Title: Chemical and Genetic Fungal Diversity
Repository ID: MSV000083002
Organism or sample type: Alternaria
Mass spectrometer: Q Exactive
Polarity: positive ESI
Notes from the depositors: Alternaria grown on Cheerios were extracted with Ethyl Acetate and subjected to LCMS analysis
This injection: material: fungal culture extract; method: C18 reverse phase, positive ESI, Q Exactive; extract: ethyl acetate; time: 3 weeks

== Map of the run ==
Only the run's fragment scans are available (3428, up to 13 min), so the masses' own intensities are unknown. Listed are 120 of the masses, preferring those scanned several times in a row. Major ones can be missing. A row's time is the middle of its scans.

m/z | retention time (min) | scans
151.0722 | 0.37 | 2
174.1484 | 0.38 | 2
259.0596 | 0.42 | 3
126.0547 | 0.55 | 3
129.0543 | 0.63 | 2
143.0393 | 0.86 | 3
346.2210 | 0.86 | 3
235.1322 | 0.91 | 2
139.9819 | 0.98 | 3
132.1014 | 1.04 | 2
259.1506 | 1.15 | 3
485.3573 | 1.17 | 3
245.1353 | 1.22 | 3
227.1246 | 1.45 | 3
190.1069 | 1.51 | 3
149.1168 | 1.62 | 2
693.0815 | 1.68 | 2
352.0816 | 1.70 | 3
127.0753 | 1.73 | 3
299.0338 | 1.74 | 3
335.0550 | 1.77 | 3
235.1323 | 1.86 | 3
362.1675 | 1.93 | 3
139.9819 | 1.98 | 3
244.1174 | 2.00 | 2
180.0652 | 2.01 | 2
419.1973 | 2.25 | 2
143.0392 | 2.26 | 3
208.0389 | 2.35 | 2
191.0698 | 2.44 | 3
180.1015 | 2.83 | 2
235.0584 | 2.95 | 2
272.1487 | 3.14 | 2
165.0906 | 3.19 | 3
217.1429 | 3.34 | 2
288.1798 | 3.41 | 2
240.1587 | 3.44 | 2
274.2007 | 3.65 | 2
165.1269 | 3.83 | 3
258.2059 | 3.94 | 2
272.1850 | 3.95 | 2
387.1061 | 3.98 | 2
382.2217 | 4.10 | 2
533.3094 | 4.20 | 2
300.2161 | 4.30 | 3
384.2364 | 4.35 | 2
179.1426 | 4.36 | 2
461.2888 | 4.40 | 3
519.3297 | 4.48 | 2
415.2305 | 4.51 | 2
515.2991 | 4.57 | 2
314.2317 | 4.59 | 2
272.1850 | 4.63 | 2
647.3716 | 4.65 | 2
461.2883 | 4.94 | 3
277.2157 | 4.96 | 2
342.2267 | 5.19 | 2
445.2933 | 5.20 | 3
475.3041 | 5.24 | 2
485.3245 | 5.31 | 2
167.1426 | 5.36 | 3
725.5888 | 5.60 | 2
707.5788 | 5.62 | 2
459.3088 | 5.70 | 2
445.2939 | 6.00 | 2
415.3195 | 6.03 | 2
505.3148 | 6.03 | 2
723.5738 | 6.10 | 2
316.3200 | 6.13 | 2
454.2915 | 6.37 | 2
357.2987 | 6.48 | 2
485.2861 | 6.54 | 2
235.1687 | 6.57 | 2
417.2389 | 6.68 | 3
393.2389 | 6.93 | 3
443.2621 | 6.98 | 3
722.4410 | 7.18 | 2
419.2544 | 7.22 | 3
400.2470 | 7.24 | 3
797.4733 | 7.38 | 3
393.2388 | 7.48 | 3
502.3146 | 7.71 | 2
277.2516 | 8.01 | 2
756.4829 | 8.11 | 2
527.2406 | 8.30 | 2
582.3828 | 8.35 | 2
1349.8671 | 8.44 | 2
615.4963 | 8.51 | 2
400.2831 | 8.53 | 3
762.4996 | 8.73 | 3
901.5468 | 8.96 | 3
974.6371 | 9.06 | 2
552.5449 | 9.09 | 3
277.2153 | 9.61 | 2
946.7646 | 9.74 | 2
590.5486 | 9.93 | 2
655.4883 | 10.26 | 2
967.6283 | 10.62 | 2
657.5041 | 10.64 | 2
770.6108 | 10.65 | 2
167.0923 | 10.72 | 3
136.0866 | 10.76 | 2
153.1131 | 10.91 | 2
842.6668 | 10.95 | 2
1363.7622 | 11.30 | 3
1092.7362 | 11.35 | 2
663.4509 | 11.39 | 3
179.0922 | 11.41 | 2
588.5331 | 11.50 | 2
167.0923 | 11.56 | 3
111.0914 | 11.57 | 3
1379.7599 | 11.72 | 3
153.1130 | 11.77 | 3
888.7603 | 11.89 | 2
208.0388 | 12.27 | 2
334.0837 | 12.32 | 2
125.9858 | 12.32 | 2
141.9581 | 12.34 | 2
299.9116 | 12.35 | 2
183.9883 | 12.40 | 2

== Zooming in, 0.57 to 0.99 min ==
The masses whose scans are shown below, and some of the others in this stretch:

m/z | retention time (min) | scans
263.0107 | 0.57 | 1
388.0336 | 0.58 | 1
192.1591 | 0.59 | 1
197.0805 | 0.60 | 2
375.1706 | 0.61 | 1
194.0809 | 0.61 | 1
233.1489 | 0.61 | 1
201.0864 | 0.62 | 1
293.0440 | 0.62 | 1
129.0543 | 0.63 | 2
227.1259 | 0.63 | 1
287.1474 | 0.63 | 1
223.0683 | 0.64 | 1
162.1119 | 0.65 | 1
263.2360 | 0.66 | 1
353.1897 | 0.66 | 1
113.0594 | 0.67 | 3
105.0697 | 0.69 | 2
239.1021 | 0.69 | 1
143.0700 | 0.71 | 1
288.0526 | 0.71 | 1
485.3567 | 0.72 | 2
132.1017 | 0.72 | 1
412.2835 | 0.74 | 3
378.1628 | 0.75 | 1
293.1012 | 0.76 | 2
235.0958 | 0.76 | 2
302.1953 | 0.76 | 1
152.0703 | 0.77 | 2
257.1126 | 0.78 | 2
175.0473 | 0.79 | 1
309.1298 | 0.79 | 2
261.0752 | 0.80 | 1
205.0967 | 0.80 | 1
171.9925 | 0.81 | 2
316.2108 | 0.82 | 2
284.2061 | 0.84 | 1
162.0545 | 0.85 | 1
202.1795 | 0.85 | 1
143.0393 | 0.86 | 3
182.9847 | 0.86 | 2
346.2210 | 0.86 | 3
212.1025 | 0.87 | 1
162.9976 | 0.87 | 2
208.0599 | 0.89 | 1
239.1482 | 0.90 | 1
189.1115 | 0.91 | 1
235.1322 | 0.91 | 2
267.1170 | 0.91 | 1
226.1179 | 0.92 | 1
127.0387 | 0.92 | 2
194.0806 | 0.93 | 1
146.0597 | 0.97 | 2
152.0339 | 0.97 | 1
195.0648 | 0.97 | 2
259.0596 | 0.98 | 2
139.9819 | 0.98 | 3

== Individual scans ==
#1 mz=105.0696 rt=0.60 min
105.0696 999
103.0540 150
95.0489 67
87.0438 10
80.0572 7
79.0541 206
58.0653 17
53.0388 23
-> Ion formula C8H9+; adduct and structure open. (p = 1.00).
Peaks: m/z 53.0388 C4H5+ loss of C4H4; m/z 79.0541 C6H7+ loss of C2H2; m/z 105.0696 C8H9+ precursor

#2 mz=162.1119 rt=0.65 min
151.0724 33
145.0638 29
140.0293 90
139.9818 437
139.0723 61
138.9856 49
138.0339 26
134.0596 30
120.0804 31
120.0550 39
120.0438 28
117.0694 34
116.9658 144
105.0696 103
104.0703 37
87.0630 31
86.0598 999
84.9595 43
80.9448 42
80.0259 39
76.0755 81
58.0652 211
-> Ion formula C7H16NO3+; adduct and structure open. (p = 0.99).
Peaks: m/z 58.0652 C3H8N+; m/z 76.0755 C3H10NO+ loss of C4H6O2; m/z 86.0598 C4H8NO+ loss of C3H8O2

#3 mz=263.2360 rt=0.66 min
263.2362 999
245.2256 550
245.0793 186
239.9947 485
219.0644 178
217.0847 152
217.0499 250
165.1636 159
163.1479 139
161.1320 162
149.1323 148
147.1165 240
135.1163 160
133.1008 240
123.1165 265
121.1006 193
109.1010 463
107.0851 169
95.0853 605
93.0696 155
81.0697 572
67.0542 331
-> Ion formula C18H31O+; adduct and structure open. (p = 1.00).
Peaks: m/z 67.0542 C5H7+; m/z 81.0697 C6H9+; m/z 93.0696 C7H9+; m/z 95.0853 C7H11+; m/z 107.0851 C8H11+; m/z 109.1010 C8H13+; m/z 133.1008 C10H13+; m/z 135.1163 C10H15+; m/z 147.1165 C11H15+; m/z 149.1323 C11H17+; m/z 161.1320 C12H17+; m/z 163.1479 C12H19+; m/z 165.1636 C12H21+ loss of C6H10O; m/z 245.2256 C18H29+ loss of H2O; m/z 263.2362 C18H31O+ precursor

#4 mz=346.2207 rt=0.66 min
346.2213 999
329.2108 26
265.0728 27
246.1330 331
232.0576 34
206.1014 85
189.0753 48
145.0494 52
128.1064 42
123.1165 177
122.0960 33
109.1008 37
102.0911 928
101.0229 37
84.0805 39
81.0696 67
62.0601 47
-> C17H32NO6+; most likely C17H31NO6 as [M+H]+. No structure assigned. (p = 0.99).
Candidates for C17H31NO6 [M+H]+, with the chance of each: CC1(C)CC(O)CC(C)(C)N1CCOC(=O)CCC(=O)OCCO (in silico) (16%); COC(=O)CC(OCCN1C(C)(C)CC(O)CC1(C)C)C(=O)OC (3%); something else (81%)
Peaks: m/z 62.0601 C2H8NO+; m/z 81.0696 C6H9+; m/z 84.0805 C5H10N+; m/z 102.0911 C5H12NO+; m/z 128.1064 C7H14NO+; m/z 145.0494 C6H9O4+; m/z 189.0753 C8H13O5+; m/z 206.1014 C8H16NO5+; m/z 246.1330 C11H20NO5+; m/z 346.2213 C17H32NO6+ precursor

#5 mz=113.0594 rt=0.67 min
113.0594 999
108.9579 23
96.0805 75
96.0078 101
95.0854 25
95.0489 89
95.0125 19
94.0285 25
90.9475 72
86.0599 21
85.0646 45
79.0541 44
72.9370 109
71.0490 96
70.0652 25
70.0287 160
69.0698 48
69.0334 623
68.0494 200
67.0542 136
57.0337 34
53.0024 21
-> Ion formula C6H9O2+; adduct and structure open. (p = 1.00).
Candidates for C6H10O3 [M+H-H2O]+, with the chance of each: (Hydroxyethyl)methacrylate, C=C(C)C(=O)OCCO (14%); something else (86%)
Peaks: m/z 57.0337 C3H5O+ loss of C3H4O; m/z 67.0542 C5H7+ loss of CH2O2; m/z 69.0334 C4H5O+ loss of C2H4O; m/z 69.0698 C5H9+ loss of CO2; m/z 71.0490 C4H7O+ loss of C2H2O; m/z 85.0646 C5H9O+ loss of CO; m/z 95.0489 C6H7O+ loss of H2O; m/z 113.0594 C6H9O2+ precursor

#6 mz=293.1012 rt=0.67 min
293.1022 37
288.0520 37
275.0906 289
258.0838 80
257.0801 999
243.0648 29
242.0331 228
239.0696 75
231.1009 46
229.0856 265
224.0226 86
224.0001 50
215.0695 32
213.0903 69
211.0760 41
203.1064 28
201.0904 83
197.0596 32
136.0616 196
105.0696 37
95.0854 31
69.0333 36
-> Tentative: Altenuene (C15H16O6, [M+H]+), COc1cc(O)c2c(c1)C1=CC(O)C(O)CC1(C)OC2=O, or a close isomer. Belongs to Organoheterocyclic compounds / Benzopyrans.
Peaks: m/z 69.0333 C4H5O+; m/z 197.0596 C13H9O2+; m/z 201.0904 C13H13O2+ loss of C2H4O4; m/z 203.1064 C13H15O2+ loss of C2H2O4; m/z 213.0903 C14H13O2+ loss of CH4O4; m/z 215.0695 C13H11O3+ loss of C2H6O3; m/z 229.0856 C14H13O3+ loss of CH2O2 + H2O; m/z 231.1009 C14H15O3+ loss of CH2O3; m/z 239.0696 C15H11O3+ loss of 3 H2O; m/z 257.0801 C15H13O4+ loss of 2 H2O; m/z 275.0906 C15H15O5+ loss of H2O; m/z 293.1022 C15H17O6+ precursor

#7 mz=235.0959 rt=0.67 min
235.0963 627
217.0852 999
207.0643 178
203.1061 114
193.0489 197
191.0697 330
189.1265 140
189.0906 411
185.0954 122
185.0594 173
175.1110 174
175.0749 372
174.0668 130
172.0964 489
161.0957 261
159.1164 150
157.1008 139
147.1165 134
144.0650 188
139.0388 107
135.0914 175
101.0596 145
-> C13H15O4+; most likely C13H14O4 as [M+H]+. No structure assigned. (p = 0.93).
Peaks: m/z 101.0596 C5H9O2+; m/z 139.0388 C7H7O3+ loss of C6H8O; m/z 147.1165 C11H15+ loss of C2O4; m/z 157.1008 C12H13+ loss of CH2O4; m/z 161.0957 C11H13O+ loss of C2H2O3; m/z 174.0668 C11H10O2+•; m/z 175.0749 C11H11O2+ loss of C2H4O2; m/z 185.0594 C12H9O2+; m/z 189.0906 C12H13O2+ loss of CH2O2; m/z 191.0697 C11H11O3+ loss of C2H4O; m/z 193.0489 C10H9O4+ loss of C3H6; m/z 207.0643 C11H11O4+ loss of C2H4; m/z 217.0852 C13H13O3+ loss of H2O; m/z 235.0963 C13H15O4+ precursor

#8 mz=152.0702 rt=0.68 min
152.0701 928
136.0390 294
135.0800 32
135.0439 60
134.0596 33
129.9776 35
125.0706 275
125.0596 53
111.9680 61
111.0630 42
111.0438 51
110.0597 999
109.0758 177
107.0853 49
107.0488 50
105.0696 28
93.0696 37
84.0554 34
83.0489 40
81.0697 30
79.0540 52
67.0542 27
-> Ion formula C8H10NO2+; adduct and structure open. (p = 1.00).
Candidates for C8H9NO2 [M+H]+, with the chance of each: Acetaminophen, CC(=O)Nc1ccc(O)cc1 (19%); 1-(4-amino-2-hydroxyphenyl)ethanone, CC(=O)c1ccc(N)cc1O (5%); 3-Acetamidophenol, CC(=O)Nc1cccc(O)c1 (4%); something else (72%)
Peaks: m/z 79.0540 C6H7+ loss of C2H3NO2; m/z 107.0488 C7H7O+ loss of CH3NO; m/z 110.0597 C6H8NO+ loss of C2H2O; m/z 111.0438 C6H7O2+ loss of C2H3N; m/z 125.0596 C7H9O2+ loss of HCN; m/z 135.0439 C8H7O2+ loss of NH3; m/z 136.0390 C7H6NO2+ loss of CH4; m/z 152.0701 C8H10NO2+ precursor

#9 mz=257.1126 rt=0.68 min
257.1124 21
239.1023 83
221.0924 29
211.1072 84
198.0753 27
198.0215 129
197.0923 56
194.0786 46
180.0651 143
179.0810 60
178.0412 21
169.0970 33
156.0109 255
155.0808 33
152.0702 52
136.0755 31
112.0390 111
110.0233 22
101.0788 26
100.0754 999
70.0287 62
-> C11H17N2O5+; most likely C11H16N2O5 as [M+H]+. No structure assigned. (p = 0.74).
Candidates for C11H16N2O5 [M+H]+, with the chance of each: CC(=O)NC(CC(=O)O)C(=O)N1CCCC1C=O (in silico) (10%); something else (90%)
Peaks: m/z 70.0287 C3H4NO+; m/z 100.0754 C5H10NO+; m/z 112.0390 C5H6NO2+; m/z 152.0702 C8H10NO2+; m/z 179.0810 C9H11N2O2+ loss of C2H6O3; m/z 180.0651 C9H10NO3+ loss of C2H7NO2; m/z 197.0923 C9H13N2O3+ loss of C2H4O2; m/z 211.1072 C10H15N2O3+ loss of CH2O2; m/z 239.1023 C11H15N2O4+ loss of H2O; m/z 257.1124 C11H17N2O5+ precursor

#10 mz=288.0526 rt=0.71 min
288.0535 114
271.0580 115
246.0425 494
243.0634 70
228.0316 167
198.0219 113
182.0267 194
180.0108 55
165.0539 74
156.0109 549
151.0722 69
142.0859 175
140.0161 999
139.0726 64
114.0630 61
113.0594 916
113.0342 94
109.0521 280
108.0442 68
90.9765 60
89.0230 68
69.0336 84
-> C11H14NO6S+; most likely C11H13NO6S as [M+H]+. No structure assigned. (p = 0.99). Likely class: Benzene and substituted derivatives.
Peaks: m/z 69.0336 C4H5O+; m/z 89.0230 C3H5O3+; m/z 108.0442 C6H6NO+; m/z 109.0521 C6H7NO+•; m/z 113.0594 C6H9O2+; m/z 140.0161 C6H6NOS+; m/z 142.0859 C7H12NO2+; m/z 156.0109 C6H6NO2S+; m/z 165.0539 C9H9O3+; m/z 180.0108 C8H6NO2S+; m/z 182.0267 C8H8NO2S+; m/z 198.0219 C8H8NO3S+ loss of C3H6O3; m/z 228.0316 C9H10NO4S+ loss of C2H4O2; m/z 246.0425 C9H12NO5S+ loss of C2H2O; m/z 288.0535 C11H14NO6S+ precursor

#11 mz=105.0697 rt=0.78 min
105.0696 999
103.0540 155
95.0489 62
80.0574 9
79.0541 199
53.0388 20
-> Ion formula C8H9+; adduct and structure open. (p = 1.00).
Peaks: m/z 53.0388 C4H5+ loss of C4H4; m/z 79.0541 C6H7+ loss of C2H2; m/z 105.0696 C8H9+ precursor

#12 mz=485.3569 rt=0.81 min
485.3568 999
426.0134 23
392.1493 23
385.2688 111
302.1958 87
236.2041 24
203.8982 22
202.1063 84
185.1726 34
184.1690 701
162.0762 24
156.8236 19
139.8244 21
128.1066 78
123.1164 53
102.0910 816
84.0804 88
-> C26H49N2O6+; most likely C26H48N2O6 as [M+H]+. No structure assigned. (p = 0.98). Likely class: Piperidines.
Candidates for C26H48N2O6 [M+H]+, with the chance of each: CC1(C)CC(OC(=O)CCC(=O)OC2CC(C)(C)N(CCO)C(C)(C)C2)CC(C)(C)N1CCO (49%); CCON1C(C)(C)CC(OC(=O)CCC(=O)OC2CC(C)(C)N(OCC)C(C)(C)C2)CC1(C)C (5%); something else (46%)
Peaks: m/z 84.0804 C5H10N+; m/z 102.0910 C5H12NO+; m/z 128.1066 C7H14NO+; m/z 184.1690 C11H22NO+; m/z 202.1063 C9H16NO4+; m/z 302.1958 C15H28NO5+; m/z 385.2688 C20H37N2O5+; m/z 485.3568 C26H49N2O6+ precursor

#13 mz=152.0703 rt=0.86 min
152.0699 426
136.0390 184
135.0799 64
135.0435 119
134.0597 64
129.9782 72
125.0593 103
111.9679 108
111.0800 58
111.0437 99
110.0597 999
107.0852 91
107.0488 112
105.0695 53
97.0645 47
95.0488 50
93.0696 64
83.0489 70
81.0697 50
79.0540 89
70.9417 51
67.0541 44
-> Ion formula C8H10NO2+; adduct and structure open. (p = 1.00).
Peaks: m/z 67.0541 C5H7+ loss of C3H3NO2; m/z 79.0540 C6H7+ loss of C2H3NO2; m/z 81.0697 C6H9+ loss of C2HNO2; m/z 83.0489 C5H7O+ loss of C3H3NO; m/z 93.0696 C7H9+ loss of CHNO2; m/z 95.0488 C6H7O+ loss of C2H3NO; m/z 97.0645 C6H9O+ loss of C2HNO; m/z 107.0488 C7H7O+ loss of CH3NO; m/z 110.0597 C6H8NO+ loss of C2H2O; m/z 111.0437 C6H7O2+ loss of C2H3N; m/z 125.0593 C7H9O2+ loss of HCN; m/z 134.0597 C8H8NO+ loss of H2O; m/z 135.0435 C8H7O2+ loss of NH3; m/z 136.0390 C7H6NO2+ loss of CH4; m/z 152.0699 C8H10NO2+ precursor

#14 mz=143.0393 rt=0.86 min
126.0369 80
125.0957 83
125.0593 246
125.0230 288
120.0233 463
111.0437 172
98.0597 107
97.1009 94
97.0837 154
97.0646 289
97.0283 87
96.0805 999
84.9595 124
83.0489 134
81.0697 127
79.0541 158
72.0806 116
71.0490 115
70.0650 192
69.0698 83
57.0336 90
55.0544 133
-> Small ions: 98.0597 C5H8NO+, 97.0646 C6H9O+, 83.0489 C5H7O+, 81.0697 C6H9+, 79.0541 C6H7+, 71.0490 C4H7O+, 70.0650 C4H8N+, 69.0698 C5H9+. No formula scored well. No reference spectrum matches.

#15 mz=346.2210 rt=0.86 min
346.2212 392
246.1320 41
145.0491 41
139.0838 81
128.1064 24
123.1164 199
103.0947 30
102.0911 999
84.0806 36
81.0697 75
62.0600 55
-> C17H32NO6+; most likely C17H31NO6 as [M+H]+. No structure assigned. (p = 0.99).
Candidates for C17H31NO6 [M+H]+, with the chance of each: CC1(C)CC(OC(=O)CCC(=O)OCCO)CC(C)(C)N1CCO (in silico) (16%); CC1(C)CC(OCCOC(=O)CCC(=O)O)CC(C)(C)N1CCO (in silico) (5%); something else (79%)
Peaks: m/z 62.0600 C2H8NO+; m/z 81.0697 C6H9+; m/z 102.0911 C5H12NO+; m/z 145.0491 C6H9O4+; m/z 246.1320 C11H20NO5+; m/z 346.2212 C17H32NO6+ precursor

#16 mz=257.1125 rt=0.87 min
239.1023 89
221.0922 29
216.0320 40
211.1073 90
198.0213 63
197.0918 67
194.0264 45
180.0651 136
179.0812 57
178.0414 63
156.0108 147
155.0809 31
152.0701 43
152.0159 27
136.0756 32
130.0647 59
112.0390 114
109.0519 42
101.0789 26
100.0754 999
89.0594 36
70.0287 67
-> C11H17N2O5+; most likely C11H16N2O5 as [M+H]+. No structure assigned. (p = 0.73).
Candidates for C11H16N2O5 [M+H]+, with the chance of each: CC(=O)NC(CC(=O)O)C(=O)N1CCCC1C=O (in silico) (10%); something else (90%)
Peaks: m/z 70.0287 C3H4NO+; m/z 100.0754 C5H10NO+; m/z 112.0390 C5H6NO2+; m/z 130.0647 C9H8N+; m/z 152.0701 C8H10NO2+; m/z 179.0812 C9H11N2O2+ loss of C2H6O3; m/z 180.0651 C9H10NO3+ loss of C2H7NO2; m/z 197.0918 C9H13N2O3+ loss of C2H4O2; m/z 211.1073 C10H15N2O3+ loss of CH2O2; m/z 239.1023 C11H15N2O4+ loss of H2O

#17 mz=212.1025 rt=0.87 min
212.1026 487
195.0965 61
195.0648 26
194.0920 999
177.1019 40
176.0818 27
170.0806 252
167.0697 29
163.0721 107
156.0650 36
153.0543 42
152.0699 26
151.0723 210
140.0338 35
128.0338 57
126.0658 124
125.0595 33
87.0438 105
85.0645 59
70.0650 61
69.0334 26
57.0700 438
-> C9H14N3O3+; most likely C9H13N3O3 as [M+H]+. No structure assigned. (p = 0.96).
Candidates for C9H13N3O3 [M+H]+, with the chance of each: 4-[(4-methoxypyrimidin-2-yl)amino]butanoic acid, COc1ccnc(NCCCC(=O)O)n1 (14%); Cc1cc(=O)[nH]c(NCCCC(=O)O)n1 (in silico) (4%); something else (82%)
Peaks: m/z 57.0700 C4H9+; m/z 70.0650 C4H8N+; m/z 85.0645 C5H9O+; m/z 87.0438 C4H7O2+; m/z 126.0658 C5H8N3O+ loss of C4H6O2; m/z 128.0338 C5H6NO3+ loss of C4H8N2; m/z 153.0543 C8H9O3+ loss of CH5N3; m/z 170.0806 C8H12NO3+ loss of CH2N2; m/z 194.0920 C9H12N3O2+ loss of H2O; m/z 212.1026 C9H14N3O3+ precursor

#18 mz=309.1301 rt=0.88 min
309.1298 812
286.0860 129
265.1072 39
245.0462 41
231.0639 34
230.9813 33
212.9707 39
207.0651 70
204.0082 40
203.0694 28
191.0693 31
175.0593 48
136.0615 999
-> Best ion formula, uncertain: C14H22NaO6+. Another ion of the same compound would help confirm this. Some main peaks are unassigned, so the spectrum may be mixed.

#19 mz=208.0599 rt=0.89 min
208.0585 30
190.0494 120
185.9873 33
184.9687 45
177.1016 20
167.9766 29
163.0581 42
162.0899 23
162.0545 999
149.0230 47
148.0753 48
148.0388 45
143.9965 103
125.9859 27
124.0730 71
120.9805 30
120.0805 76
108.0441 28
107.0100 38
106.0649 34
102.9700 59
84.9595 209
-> C10H10NO4+; most likely C10H9NO4 as [M+H]+. No structure assigned. (p = 0.90).
Candidates for C10H9NO4 [M+H]+, with the chance of each: 2-(6-hydroxy-2-oxo-1,3-dihydroindol-3-yl)acetic acid, O=C(O)CC1C(=O)Nc2cc(O)ccc21 (9%); 2-(7-hydroxy-2-oxo-1,3-dihydroindol-3-yl)acetic acid, O=C(O)CC1C(=O)Nc2c(O)cccc21 (6%); 2-(5-hydroxy-2-oxo-1,3-dihydroindol-3-yl)acetic acid, O=C(O)CC1C(=O)Nc2ccc(O)cc21 (in silico) (4%); 2-(5,6-dihydroxy-1H-indol-3-yl)acetic acid, O=C(O)Cc1c[nH]c2cc(O)c(O)cc12 (3%); something else (78%)
Peaks: m/z 120.0805 C8H10N+ loss of C2O4; m/z 148.0388 C8H6NO2+ loss of C2H4O2; m/z 149.0230 C8H5O3+ loss of C2H5NO; m/z 162.0545 C9H8NO2+ loss of CH2O2; m/z 190.0494 C10H8NO3+ loss of H2O; m/z 208.0585 C10H10NO4+ precursor

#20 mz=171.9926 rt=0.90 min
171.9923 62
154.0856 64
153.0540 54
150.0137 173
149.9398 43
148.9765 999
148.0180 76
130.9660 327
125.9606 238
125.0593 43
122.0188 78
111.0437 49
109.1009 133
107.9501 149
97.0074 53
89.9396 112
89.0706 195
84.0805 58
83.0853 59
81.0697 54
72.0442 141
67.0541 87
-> Likely inorganic or metal-containing ion. (p = 0.80)

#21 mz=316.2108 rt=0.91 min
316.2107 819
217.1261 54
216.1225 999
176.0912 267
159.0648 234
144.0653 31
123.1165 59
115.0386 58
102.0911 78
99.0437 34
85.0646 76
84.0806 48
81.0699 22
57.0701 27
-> Tentatively COC(=O)CCC(=O)OCCN1C(C)(C)CC(O)CC1(C)C (C16H29NO5, [M+H]+). (p = 0.66).
Candidates for C16H29NO5 [M+H]+, with the chance of each: COC(=O)CCC(=O)OCCN1C(C)(C)CC(O)CC1(C)C (66%); C=C(CC(=O)OC)OOCCN1C(C)(C)CC(O)CC1(C)C (6%); COC(=O)CCC(=O)OCCN1C(C)(C)CCC(O)C1(C)C (3%); something else (25%)
Peaks: m/z 84.0806 C5H10N+; m/z 85.0646 C5H9O+; m/z 102.0911 C5H12NO+; m/z 115.0386 C5H7O3+; m/z 159.0648 C7H11O4+; m/z 176.0912 C7H14NO4+; m/z 216.1225 C10H18NO4+; m/z 316.2107 C16H30NO5+ precursor

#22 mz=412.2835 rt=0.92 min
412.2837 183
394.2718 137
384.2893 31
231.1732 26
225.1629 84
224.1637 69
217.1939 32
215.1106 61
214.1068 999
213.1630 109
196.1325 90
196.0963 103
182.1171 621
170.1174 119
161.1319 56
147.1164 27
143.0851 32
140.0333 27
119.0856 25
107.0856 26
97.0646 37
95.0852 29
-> Ion formula C26H38NO3+; adduct and structure open. (p = 0.99). Likely class: Prenol lipids.
Peaks: m/z 161.1319 C12H17+; m/z 170.1174 C9H16NO2+; m/z 182.1171 C10H16NO2+; m/z 196.0963 C10H14NO3+; m/z 196.1325 C11H18NO2+; m/z 213.1630 C16H21+; m/z 224.1637 C13H22NO2+; m/z 225.1629 C17H21+; m/z 394.2718 C26H36NO2+ loss of H2O; m/z 412.2837 C26H38NO3+ precursor

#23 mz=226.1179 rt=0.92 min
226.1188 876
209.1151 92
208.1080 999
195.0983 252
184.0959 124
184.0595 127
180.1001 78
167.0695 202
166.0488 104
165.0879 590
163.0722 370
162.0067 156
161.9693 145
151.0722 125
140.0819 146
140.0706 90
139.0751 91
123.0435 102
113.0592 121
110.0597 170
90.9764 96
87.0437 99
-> Best ion formula, uncertain: C10H16N3O3+. (p = 0.76).
Peaks: m/z 87.0437 C4H7O2+; m/z 110.0597 C6H8NO+; m/z 113.0592 C6H9O2+; m/z 123.0435 C7H7O2+; m/z 139.0751 C8H11O2+ loss of C2H5N3O; m/z 140.0706 C7H10NO2+ loss of C3H6N2O; m/z 140.0819 C6H10N3O+ loss of C4H6O2; m/z 166.0488 C8H8NO3+ loss of C2H8N2; m/z 167.0695 C9H11O3+ loss of CH5N3; m/z 184.0959 C9H14NO3+ loss of CH2N2; m/z 208.1080 C10H14N3O2+ loss of H2O; m/z 226.1188 C10H16N3O3+ precursor

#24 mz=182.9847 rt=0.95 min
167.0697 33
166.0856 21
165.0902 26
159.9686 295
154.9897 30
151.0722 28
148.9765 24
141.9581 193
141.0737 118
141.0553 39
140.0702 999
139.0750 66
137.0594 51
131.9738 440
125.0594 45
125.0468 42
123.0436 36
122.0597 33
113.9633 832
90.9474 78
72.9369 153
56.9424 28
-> Likely iron adduct ion: FeC5H7N2O2+. A better scan would help confirm this. (p = 0.92)

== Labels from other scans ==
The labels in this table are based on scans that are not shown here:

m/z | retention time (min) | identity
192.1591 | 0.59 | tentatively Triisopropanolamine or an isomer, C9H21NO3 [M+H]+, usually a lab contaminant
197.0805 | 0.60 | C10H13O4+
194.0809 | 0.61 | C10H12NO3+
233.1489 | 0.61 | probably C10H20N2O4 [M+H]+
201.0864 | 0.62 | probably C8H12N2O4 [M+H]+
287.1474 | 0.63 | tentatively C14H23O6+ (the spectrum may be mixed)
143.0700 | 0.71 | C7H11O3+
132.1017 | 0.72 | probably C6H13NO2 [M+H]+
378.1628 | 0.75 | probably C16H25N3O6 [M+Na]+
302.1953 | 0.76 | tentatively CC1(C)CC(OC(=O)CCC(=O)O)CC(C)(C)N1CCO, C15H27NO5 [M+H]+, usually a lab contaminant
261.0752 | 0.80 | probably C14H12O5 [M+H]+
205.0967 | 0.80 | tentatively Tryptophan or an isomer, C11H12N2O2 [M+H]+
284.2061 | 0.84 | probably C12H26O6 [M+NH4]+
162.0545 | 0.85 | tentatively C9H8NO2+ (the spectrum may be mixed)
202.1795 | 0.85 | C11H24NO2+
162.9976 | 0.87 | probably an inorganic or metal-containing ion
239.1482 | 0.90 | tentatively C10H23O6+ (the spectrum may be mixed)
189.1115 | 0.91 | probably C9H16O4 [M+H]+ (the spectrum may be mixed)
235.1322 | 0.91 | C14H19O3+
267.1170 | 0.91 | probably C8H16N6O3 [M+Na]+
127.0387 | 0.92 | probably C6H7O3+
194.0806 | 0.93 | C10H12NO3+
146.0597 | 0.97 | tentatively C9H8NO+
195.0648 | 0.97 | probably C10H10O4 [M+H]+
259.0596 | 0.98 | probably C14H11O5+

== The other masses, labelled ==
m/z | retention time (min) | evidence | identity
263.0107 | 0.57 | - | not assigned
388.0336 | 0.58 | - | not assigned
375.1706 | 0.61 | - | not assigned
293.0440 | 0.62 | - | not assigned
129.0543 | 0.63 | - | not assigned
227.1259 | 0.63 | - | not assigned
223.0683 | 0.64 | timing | probably [M+Na]+ of the molecule that gives 201.0864 (C8H12N2O4)
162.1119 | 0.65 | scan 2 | C7H16NO3+
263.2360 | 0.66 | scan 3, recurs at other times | C18H31O+ (perhaps background, or a peak's tail)
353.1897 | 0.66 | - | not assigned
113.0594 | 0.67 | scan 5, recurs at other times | C6H9O2+ (perhaps background, or a peak's tail)
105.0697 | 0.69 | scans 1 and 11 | C8H9+
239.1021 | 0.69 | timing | probably [M+H-H2O]+ of the molecule that gives 257.1126 (C11H16N2O5)
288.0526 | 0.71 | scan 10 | probably C11H13NO6S [M+H]+
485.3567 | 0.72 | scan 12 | probably C26H48N2O6 [M+H]+
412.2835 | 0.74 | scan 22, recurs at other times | C26H38NO3+ (perhaps background, or a peak's tail)
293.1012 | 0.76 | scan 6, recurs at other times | tentatively Altenuene or an isomer, C15H16O6 [M+H]+ (perhaps background, or a peak's tail)
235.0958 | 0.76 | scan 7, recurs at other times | probably C13H14O4 [M+H]+ (perhaps background, or a peak's tail)
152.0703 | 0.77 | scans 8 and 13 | C8H10NO2+
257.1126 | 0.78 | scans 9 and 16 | probably C11H16N2O5 [M+H]+
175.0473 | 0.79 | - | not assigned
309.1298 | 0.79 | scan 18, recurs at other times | tentatively C14H22NaO6+ (the spectrum may be mixed) (perhaps background, or a peak's tail)
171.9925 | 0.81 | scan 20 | probably an inorganic or metal-containing ion
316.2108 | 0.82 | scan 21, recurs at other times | tentatively COC(=O)CCC(=O)OCCN1C(C)(C)CC(O)CC1(C)C, C16H29NO5 [M+H]+, usually a lab contaminant (perhaps background, or a peak's tail)
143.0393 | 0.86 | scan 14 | not assigned
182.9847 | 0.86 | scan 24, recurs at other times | probably an iron adduct ion (perhaps background, or a peak's tail)
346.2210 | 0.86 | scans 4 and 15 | probably C17H31NO6 [M+H]+
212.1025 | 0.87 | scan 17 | probably C9H13N3O3 [M+H]+
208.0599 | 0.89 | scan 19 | probably C10H9NO4 [M+H]+
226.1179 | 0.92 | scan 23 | tentatively C10H16N3O3+
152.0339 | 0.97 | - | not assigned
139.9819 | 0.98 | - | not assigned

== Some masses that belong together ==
- At 0.62 min, 2 masses probably come from one molecule, C8H12N2O4: 201.0864 [M+H]+ and 223.0683 [M+Na]+.
- At 0.78 min, 2 masses probably come from one molecule, C11H16N2O5: 257.1126 [M+H]+ and 239.1021 [M+H-H2O]+.